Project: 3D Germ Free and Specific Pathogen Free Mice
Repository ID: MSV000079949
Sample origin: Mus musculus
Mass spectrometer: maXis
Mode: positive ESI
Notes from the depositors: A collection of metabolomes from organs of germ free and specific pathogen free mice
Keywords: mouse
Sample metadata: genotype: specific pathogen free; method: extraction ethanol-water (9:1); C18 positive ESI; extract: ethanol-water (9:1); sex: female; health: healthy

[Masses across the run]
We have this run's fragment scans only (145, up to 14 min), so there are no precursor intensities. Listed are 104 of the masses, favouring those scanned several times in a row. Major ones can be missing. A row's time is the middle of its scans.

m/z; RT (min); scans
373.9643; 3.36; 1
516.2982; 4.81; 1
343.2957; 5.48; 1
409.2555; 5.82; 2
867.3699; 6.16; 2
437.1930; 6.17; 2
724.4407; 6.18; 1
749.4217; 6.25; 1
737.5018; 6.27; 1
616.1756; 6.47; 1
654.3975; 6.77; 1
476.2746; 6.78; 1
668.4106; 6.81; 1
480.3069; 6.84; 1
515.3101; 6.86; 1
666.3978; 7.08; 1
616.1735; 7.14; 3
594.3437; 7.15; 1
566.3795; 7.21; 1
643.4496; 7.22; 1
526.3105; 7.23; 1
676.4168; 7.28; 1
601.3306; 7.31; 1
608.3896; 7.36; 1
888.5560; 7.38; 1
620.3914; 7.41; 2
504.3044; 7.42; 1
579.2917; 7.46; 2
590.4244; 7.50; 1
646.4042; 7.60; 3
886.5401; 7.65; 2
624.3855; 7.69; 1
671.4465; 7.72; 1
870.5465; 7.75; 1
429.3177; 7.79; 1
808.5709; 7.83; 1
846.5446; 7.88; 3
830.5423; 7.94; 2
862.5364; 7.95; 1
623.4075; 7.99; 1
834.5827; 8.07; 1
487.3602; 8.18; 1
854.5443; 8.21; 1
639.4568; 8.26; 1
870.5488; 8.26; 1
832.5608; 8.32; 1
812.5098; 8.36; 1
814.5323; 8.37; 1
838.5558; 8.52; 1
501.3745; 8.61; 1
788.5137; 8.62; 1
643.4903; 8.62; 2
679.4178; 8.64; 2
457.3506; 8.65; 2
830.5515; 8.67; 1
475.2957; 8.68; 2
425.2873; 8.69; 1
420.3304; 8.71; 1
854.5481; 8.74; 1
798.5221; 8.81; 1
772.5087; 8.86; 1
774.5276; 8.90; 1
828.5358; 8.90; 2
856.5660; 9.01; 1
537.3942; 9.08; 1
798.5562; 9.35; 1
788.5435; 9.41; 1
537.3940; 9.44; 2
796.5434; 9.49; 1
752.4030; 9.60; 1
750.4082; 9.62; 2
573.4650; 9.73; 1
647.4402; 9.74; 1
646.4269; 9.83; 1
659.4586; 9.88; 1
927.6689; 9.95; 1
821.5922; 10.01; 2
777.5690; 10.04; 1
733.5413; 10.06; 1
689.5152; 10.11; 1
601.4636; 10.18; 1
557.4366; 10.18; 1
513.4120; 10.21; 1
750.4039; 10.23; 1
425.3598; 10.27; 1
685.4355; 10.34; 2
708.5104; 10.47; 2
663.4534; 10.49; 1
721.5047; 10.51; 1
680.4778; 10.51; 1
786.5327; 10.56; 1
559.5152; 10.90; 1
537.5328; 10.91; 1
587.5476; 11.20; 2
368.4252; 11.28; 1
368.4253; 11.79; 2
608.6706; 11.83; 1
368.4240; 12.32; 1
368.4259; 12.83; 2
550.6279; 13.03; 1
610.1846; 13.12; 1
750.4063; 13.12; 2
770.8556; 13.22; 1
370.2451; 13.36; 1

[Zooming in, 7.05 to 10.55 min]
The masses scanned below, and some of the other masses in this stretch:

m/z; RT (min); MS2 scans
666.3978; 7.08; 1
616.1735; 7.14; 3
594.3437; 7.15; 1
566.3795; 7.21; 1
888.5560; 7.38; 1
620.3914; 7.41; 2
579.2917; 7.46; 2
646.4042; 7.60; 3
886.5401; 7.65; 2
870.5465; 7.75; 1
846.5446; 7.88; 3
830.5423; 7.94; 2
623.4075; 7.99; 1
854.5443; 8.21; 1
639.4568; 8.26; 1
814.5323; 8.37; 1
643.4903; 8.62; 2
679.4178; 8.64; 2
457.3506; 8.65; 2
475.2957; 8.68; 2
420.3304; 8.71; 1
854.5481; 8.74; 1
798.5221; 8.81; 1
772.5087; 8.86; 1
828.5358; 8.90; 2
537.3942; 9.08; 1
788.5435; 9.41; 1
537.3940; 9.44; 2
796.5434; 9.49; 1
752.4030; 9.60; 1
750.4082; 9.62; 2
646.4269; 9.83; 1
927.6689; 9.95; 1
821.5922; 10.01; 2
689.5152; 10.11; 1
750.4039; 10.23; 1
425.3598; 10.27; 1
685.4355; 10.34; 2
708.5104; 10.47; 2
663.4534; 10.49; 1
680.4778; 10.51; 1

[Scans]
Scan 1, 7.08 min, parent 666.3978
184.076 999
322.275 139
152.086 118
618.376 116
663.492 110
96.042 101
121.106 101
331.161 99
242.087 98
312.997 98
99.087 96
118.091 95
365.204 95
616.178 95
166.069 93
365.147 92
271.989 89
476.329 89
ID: Likely the lipid PC 24:2;O3 (C32H60NO11P, [M+H]+). A better scan would help confirm this.
Annotated peaks: 242.087 C7H16NO8+; 322.275 C20H36NO2+; 618.376 C31H57NO9P+ loss of CH4O2

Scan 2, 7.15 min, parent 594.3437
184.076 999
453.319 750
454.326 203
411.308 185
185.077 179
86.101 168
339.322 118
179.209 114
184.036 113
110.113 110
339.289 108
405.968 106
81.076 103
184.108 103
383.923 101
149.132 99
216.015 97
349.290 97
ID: By mass alone: 149.132 C11H17+. No confident formula. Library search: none.

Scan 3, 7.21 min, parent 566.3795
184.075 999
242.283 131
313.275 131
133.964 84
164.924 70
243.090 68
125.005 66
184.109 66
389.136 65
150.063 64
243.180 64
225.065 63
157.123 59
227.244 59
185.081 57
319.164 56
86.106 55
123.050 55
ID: Ion formula probably C28H57NO8P+. Class: Glycerophospholipids.
Annotated peaks: 133.964 C2HNO4P+; 157.123 C9H17O2+; 184.109 C6H19NO3P+; 242.283 C16H36N+; 313.275 C19H37O3+

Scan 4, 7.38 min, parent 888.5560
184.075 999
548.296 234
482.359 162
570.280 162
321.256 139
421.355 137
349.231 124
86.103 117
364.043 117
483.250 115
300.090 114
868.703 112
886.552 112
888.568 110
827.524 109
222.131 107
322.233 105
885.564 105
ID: Ion formula probably C46H83NO13P+. A better scan would help confirm this.
Annotated peaks: 300.090 C17H17O3P+•; 421.355 C26H47NO3+•; 482.359 C24H53NO6P+; 483.250 C25H40O7P+; 888.568 C46H83NO13P+ (precursor)

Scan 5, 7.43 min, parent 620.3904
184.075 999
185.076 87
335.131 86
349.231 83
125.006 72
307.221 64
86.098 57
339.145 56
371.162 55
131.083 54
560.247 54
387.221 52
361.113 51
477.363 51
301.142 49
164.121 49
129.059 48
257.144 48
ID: Ion formula probably C31H59NO9P+.

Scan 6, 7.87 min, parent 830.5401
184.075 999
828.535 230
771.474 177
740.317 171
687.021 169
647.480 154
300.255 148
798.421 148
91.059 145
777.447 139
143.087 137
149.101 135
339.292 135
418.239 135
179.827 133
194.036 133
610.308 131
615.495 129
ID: No confident formula. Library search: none.

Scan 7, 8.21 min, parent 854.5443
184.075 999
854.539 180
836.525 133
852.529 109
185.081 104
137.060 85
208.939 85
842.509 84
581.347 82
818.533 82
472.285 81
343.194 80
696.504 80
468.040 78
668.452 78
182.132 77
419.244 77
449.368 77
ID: Tentatively the lipid PC 38:7;O3 (C46H78NO11P, [M+H]+). What was isolated is the M+2 isotope of that ion.

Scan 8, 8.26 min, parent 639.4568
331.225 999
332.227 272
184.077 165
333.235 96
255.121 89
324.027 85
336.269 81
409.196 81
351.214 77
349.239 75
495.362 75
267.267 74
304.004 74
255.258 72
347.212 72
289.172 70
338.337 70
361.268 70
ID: Ion formula probably C38H64NaO6+. A better scan would help confirm this.
Annotated peaks: 255.121 C11H20NaO5+; 267.267 C18H35O+; 349.239 C21H33O4+; 351.214 C18H32NaO5+

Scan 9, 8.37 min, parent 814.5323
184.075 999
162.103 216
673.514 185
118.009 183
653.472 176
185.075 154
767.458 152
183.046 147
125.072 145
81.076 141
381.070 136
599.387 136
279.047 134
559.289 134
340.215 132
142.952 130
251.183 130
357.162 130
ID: Ion formula probably C45H78NNaO8P+. Another ion of the same compound would help confirm this.

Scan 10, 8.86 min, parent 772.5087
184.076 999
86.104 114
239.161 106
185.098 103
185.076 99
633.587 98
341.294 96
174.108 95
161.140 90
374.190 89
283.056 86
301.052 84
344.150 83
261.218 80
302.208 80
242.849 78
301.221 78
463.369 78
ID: Ion formula probably C41H75NO10P+.
Annotated peaks: 283.056 C9H16O8P+; 344.150 C19H22NO5+; 374.190 C28H24N+

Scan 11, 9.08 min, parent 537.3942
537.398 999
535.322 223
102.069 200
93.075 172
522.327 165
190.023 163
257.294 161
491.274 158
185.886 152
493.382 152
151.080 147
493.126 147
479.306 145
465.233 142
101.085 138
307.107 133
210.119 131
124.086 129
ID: Ion formula probably C35H53O4+. A better scan would help confirm this. Much of the strong signal is not assigned to this ion.

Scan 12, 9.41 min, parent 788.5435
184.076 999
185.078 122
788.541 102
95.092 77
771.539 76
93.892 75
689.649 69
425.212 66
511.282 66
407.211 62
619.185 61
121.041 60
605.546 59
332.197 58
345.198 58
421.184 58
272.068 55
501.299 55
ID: Ion formula probably C42H79NO10P+. Class: Glycerophospholipids.
Annotated peaks: 272.068 C11H15NO5P+; 332.197 C16H31NO4P+; 501.299 C26H46O7P+; 788.541 C42H79NO10P+ (precursor)

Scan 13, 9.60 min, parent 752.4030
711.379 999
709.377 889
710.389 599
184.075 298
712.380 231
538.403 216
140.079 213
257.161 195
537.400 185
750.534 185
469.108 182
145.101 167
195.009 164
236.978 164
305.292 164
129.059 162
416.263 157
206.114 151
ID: By mass alone: 145.101 C11H13+. No confident formula. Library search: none.

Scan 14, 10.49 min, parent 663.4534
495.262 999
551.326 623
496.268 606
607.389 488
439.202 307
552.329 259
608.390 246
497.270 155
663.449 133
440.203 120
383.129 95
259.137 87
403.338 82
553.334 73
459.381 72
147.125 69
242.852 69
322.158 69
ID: Likely Tris(2,4-di-tert-butylphenyl)phosphate, CC(C)(C)c1ccc(OP(=O)(Oc2ccc(C(C)(C)C)cc2C(C)(C)C)Oc2ccc(C(C)(C)C)cc2C(C)(C)C)c(C(C)(C)C)c1 (C42H63O4P, [M+H]+).

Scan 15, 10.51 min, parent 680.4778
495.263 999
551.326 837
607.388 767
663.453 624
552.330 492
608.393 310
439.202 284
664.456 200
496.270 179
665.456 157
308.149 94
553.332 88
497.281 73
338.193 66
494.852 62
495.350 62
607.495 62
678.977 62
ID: Elutes with scan 14, and the two masses fit one molecule, C42H63O4P, as [M+H]+ there and [M+NH4]+ here. Likely Tris(2,4-di-tert-butylphenyl)phosphate, CC(C)(C)c1ccc(OP(=O)(Oc2ccc(C(C)(C)C)cc2C(C)(C)C)Oc2ccc(C(C)(C)C)cc2C(C)(C)C)c(C(C)(C)C)c1 (C42H63O4P, [M+NH4]+). Class: Organic phosphoric acids and derivatives.
Ranked candidates for C42H63O4P [M+NH4]+: Tris(2,4-di-tert-butylphenyl)phosphate, CC(C)(C)c1ccc(OP(=O)(Oc2ccc(C(C)(C)C)cc2C(C)(C)C)Oc2ccc(C(C)(C)C)cc2C(C)(C)C)c(C(C)(C)C)c1 (0.72); other (0.28)
Annotated peaks: 439.202 C26H32O4P+; 495.263 C30H40O4P+; 497.281 C30H42O4P+; 551.326 C34H48O4P+; 607.388 C38H56O4P+ loss of C4H11N; 663.453 C42H64O4P+ loss of NH3; 665.456 C41H64NO4P+•

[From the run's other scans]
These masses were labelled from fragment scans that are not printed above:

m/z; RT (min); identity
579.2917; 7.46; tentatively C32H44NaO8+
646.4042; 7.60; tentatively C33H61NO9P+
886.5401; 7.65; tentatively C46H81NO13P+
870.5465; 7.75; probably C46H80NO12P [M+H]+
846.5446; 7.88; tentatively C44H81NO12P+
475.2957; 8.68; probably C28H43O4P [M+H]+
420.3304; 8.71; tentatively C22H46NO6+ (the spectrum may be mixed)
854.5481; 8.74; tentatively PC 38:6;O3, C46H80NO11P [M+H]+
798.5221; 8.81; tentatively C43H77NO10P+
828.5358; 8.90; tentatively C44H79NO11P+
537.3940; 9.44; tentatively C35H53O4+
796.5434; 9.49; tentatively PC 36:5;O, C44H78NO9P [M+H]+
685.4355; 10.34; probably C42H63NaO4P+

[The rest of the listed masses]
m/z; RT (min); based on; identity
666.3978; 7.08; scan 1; likely PC 24:2;O3, C32H60NO11P [M+H]+
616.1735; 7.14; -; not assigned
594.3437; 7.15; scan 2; not assigned
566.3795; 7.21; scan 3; tentatively C28H57NO8P+
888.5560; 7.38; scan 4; tentatively C46H83NO13P+
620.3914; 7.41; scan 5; tentatively C31H59NO9P+
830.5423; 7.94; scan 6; not assigned
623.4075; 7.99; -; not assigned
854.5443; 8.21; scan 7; perhaps an isotope peak of C46H79NO11P+
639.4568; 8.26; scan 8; tentatively C38H64NaO6+
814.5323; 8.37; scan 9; tentatively C45H78NNaO8P+
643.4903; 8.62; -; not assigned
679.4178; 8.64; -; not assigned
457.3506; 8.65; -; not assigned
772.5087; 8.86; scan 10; tentatively C41H75NO10P+
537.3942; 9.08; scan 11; tentatively C35H53O4+ (the spectrum may be mixed)
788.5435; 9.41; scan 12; tentatively C42H79NO10P+
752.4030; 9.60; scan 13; not assigned
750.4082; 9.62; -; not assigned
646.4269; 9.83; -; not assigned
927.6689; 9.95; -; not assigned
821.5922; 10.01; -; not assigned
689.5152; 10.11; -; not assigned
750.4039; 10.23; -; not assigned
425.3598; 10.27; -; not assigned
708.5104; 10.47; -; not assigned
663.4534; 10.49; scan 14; likely Tris(2,4-di-tert-butylphenyl)phosphate, C42H63O4P [M+H]+, usually a lab contaminant
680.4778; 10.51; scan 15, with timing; probably [M+NH4]+ of the molecule that gives 663.4534 (likely Tris(2,4-di-tert-butylphenyl)phosphate), usually a lab contaminant

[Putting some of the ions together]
- At 10.49 min, 2 masses probably come from one molecule, likely Tris(2,4-di-tert-butylphenyl)phosphate (C42H63O4P), usually a lab contaminant: 663.4534 [M+H]+ and 680.4778 [M+NH4]+.